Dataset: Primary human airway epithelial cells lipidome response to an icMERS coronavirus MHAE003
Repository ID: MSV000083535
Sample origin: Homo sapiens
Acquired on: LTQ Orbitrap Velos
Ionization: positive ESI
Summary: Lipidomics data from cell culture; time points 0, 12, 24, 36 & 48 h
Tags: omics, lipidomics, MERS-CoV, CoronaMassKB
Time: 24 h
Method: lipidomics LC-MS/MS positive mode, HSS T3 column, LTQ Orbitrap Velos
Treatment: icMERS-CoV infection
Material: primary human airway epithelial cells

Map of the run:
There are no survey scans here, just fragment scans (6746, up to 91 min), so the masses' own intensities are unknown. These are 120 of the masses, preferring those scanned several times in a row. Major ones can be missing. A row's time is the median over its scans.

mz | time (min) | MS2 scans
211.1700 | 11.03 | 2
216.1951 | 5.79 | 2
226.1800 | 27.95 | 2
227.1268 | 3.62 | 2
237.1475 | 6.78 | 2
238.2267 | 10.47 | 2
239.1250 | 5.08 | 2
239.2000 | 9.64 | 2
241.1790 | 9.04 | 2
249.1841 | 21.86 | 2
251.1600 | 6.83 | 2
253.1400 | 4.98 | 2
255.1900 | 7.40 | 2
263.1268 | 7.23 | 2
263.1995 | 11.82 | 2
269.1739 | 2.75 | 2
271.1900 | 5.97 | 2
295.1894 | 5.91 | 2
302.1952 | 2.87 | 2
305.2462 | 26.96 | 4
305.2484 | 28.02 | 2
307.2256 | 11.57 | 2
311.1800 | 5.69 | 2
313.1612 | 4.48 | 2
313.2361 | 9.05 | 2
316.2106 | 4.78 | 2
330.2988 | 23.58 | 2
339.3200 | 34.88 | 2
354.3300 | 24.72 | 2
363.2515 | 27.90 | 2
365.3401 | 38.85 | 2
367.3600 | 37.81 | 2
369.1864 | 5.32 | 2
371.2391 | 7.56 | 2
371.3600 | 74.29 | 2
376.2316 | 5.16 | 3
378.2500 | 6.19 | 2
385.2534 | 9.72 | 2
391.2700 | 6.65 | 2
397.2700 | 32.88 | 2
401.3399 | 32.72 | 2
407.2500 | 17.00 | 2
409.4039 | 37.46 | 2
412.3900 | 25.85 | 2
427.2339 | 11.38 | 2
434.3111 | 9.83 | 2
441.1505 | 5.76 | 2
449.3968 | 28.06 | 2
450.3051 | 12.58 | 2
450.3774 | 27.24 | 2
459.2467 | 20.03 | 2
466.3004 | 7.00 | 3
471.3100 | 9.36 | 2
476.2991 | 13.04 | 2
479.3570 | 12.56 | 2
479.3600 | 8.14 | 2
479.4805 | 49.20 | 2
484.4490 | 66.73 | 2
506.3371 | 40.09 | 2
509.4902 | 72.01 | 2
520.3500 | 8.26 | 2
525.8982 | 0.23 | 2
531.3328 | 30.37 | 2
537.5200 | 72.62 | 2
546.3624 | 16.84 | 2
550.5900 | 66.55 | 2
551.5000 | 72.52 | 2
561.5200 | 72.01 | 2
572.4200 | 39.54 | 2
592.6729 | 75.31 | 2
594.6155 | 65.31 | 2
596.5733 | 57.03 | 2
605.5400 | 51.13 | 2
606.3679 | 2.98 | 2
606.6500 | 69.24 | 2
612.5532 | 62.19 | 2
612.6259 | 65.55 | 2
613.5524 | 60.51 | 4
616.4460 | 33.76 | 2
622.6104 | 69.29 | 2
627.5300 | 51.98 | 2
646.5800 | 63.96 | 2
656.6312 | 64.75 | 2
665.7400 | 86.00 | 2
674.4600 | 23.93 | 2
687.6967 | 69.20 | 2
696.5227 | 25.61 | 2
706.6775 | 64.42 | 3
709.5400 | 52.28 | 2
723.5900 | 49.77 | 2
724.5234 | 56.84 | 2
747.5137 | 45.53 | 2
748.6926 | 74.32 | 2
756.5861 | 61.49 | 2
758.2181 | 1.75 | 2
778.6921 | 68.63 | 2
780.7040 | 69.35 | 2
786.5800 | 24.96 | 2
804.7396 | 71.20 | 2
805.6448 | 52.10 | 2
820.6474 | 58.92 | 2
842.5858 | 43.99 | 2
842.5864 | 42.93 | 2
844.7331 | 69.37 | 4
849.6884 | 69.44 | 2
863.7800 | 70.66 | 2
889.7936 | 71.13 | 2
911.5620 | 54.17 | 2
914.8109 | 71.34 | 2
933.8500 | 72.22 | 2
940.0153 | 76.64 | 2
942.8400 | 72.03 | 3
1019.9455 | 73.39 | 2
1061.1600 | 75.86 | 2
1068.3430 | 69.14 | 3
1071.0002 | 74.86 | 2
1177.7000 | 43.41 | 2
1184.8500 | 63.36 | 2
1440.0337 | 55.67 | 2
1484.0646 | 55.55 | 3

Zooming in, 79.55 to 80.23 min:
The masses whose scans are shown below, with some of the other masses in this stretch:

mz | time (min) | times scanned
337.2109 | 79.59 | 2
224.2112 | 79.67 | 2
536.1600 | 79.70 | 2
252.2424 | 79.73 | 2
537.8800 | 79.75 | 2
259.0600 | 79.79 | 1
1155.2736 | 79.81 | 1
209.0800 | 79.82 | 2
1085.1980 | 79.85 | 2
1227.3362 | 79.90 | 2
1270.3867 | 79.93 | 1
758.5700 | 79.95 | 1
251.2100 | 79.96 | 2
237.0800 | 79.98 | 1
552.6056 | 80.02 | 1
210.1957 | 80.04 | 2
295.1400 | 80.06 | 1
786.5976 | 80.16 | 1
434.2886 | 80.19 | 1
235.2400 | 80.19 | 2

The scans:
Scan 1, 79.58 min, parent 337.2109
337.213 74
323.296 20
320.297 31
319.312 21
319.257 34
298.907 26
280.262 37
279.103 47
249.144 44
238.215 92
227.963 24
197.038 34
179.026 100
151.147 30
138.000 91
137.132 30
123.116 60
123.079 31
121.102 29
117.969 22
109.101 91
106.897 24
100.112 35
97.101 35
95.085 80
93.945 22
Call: Small ions: 151.147 C11H19+, 137.132 C10H17+, 123.116 C9H15+, 109.101 C8H13+, 100.112 C6H14N+, 97.101 C7H13+, 95.085 C7H11+.

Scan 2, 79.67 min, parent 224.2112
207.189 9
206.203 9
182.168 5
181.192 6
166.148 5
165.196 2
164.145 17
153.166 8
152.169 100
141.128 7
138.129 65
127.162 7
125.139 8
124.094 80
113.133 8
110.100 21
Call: The ion is C13H26N3+. A better scan would help confirm this. Much of the strong signal is not assigned to this ion.

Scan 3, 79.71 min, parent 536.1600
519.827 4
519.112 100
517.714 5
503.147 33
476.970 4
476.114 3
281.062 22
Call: Likely siloxane background ion. A better scan would help confirm this.

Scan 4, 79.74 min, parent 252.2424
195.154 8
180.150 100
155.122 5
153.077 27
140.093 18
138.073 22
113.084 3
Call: The ion is C15H30N3+. A better scan would help confirm this.

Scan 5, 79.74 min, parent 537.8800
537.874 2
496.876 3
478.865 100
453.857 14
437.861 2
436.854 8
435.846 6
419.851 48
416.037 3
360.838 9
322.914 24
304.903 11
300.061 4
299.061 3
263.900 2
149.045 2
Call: Likely inorganic or metal-containing ion.

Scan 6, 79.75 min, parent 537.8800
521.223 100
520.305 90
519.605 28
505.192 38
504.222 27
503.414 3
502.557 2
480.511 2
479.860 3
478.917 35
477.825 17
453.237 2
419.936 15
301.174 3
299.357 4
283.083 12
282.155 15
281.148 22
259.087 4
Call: Likely inorganic or metal-containing ion. A better scan would help confirm this.

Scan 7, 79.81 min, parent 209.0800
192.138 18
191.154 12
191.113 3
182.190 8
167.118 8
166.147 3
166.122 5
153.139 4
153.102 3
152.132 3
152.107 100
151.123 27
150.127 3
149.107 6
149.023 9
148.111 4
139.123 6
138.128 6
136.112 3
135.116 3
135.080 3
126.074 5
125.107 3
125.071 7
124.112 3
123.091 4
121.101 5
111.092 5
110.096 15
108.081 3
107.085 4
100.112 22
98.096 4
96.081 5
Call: Best ion formula, uncertain: C11H13O4+. A better scan would help confirm this.

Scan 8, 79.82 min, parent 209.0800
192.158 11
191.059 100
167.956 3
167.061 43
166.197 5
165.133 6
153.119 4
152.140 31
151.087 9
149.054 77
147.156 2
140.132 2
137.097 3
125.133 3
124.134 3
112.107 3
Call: Best ion formula, uncertain: C11H13O4+. A better scan would help confirm this. Much of the strong signal is not assigned to this ion.

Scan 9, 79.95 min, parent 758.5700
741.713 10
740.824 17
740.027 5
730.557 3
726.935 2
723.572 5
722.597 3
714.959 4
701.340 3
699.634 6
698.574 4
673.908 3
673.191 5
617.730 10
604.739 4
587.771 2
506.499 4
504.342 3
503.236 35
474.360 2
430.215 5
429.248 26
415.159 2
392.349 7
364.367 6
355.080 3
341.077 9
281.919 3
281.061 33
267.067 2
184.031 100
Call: Best ion formula, uncertain: C42H81NO8P+. A better scan would help confirm this.

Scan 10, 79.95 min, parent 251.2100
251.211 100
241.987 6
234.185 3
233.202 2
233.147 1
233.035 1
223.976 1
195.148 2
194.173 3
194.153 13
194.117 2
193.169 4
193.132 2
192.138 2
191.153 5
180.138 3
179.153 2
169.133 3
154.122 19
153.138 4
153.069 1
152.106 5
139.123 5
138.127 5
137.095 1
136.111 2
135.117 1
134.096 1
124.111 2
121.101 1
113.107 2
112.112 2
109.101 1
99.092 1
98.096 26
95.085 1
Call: C15H27N2O+ fits the precursor's mass; [M+H]+ of C15H26N2O. Structure not assigned.
Peak assignments: 95.085 C7H11+; 98.096 C6H12N+; 109.101 C8H13+; 112.112 C7H14N+; 113.107 C6H13N2+; 121.101 C9H13+; 124.111 C8H14N+; 134.096 C9H12N+; 135.117 C10H15+; 136.111 C9H14N+; 137.095 C9H13O+; 138.127 C9H16N+; 139.123 C8H15N2+; 152.106 C9H14NO+ (loss of C6H13N); 153.138 C9H17N2+ (loss of C6H10O); 154.122 C9H16NO+ (loss of C6H11N); 169.133 C9H17N2O+ (loss of C6H10); 179.153 C11H19N2+ (loss of C4H8O); 180.138 C11H18NO+ (loss of C4H9N); 191.153 C12H19N2+ (loss of C3H8O); 192.138 C12H18NO+ (loss of C3H9N); 193.169 C12H21N2+ (loss of C3H6O); 194.153 C12H20NO+ (loss of C3H7N); 195.148 C11H19N2O+ (loss of C4H8); 234.185 C15H24NO+ (loss of NH3); 251.211 C15H27N2O+ precursor

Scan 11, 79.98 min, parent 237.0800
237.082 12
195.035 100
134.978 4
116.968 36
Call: Likely inorganic or metal-containing ion.

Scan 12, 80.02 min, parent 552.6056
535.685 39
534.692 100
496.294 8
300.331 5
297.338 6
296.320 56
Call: Likely inorganic or metal-containing ion.

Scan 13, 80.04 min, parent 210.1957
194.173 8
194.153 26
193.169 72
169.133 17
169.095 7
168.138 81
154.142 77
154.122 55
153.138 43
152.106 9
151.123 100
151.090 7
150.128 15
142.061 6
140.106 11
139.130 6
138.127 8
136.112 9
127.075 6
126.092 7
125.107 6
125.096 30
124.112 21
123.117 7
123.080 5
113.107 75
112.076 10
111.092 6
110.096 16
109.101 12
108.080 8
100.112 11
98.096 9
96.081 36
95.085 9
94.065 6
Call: C12H24N3+; most likely C12H23N3 as [M+H]+. No structure assigned. A better scan would help confirm this.
Peak assignments: 94.065 C6H8N+; 95.085 C7H11+; 96.081 C6H10N+; 98.096 C6H12N+; 100.112 C6H14N+; 108.080 C7H10N+; 109.101 C8H13+; 110.096 C7H12N+; 111.092 C6H11N2+ (loss of C6H13N); 113.107 C6H13N2+ (loss of C6H11N); 123.117 C9H15+ (loss of C3H9N3); 124.112 C8H14N+ (loss of C4H10N2); 125.107 C7H13N2+ (loss of C5H11N); 136.112 C9H14N+ (loss of C3H10N2); 138.127 C9H16N+ (loss of C3H8N2); 150.128 C10H16N+ (loss of C2H8N2); 151.123 C9H15N2+ (loss of C3H9N); 153.138 C9H17N2+ (loss of C3H7N); 193.169 C12H21N2+ (loss of NH3)

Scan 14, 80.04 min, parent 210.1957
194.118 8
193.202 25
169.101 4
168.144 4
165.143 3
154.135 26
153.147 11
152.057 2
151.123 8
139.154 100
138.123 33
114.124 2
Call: The ion is C12H24N3+. A better scan would help confirm this. Much of the strong signal is not assigned to this ion.

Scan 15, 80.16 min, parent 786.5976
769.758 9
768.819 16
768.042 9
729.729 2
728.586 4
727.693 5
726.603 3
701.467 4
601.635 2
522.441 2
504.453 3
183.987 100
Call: Best ion formula, uncertain: C44H85NO8P+.

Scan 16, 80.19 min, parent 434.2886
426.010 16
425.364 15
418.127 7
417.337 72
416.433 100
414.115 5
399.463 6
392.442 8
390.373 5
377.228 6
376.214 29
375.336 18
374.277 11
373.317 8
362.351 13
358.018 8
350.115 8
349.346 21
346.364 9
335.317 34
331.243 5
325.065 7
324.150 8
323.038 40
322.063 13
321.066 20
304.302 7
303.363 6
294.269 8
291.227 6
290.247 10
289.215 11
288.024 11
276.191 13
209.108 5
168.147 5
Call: Best ion formula, uncertain: C25H40NO5+. Much of the strong signal is not assigned to this ion.

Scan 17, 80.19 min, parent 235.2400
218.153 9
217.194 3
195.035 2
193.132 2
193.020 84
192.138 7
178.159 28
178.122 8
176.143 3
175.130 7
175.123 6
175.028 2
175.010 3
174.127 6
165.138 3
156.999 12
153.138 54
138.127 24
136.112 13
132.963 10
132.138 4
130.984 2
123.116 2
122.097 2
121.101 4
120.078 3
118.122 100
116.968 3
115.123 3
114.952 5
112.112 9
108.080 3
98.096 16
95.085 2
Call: Possibly a dimer of the ion at 118.122.

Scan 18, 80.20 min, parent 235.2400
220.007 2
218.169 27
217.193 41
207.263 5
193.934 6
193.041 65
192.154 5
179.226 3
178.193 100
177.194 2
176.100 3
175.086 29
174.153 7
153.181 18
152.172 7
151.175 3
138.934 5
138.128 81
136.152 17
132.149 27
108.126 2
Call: No confident match or formula.

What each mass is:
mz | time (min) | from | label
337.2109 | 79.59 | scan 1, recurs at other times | not assigned (perhaps background, or a peak's tail)
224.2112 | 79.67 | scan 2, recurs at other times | probably C13H26N3+ (the spectrum may be mixed) (perhaps background, or a peak's tail)
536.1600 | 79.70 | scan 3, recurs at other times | probably a siloxane background ion (perhaps background, or a peak's tail)
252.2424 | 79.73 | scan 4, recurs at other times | probably C15H30N3+ (perhaps background, or a peak's tail)
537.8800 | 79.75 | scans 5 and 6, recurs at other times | probably an inorganic or metal-containing ion (perhaps background, or a peak's tail)
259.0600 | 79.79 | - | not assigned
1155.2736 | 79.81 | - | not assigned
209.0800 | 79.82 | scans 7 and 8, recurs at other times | tentatively C11H13O4+ (perhaps background, or a peak's tail)
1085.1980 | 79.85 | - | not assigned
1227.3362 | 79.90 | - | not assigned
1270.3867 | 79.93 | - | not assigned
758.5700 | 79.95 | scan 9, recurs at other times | tentatively C42H81NO8P+ (perhaps background, or a peak's tail)
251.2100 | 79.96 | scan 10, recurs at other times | probably C15H26N2O [M+H]+ (perhaps background, or a peak's tail)
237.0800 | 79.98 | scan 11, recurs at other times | probably an inorganic or metal-containing ion (perhaps background, or a peak's tail)
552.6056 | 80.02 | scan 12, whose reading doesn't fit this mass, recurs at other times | not assigned (perhaps background, or a peak's tail)
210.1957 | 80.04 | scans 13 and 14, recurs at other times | probably C12H23N3 [M+H]+ (perhaps background, or a peak's tail)
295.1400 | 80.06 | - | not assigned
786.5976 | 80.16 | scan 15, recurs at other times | tentatively C44H85NO8P+ (perhaps background, or a peak's tail)
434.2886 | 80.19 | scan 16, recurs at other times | tentatively C25H40NO5+ (the spectrum may be mixed) (perhaps background, or a peak's tail)
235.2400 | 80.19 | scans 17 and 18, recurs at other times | not assigned (perhaps background, or a peak's tail)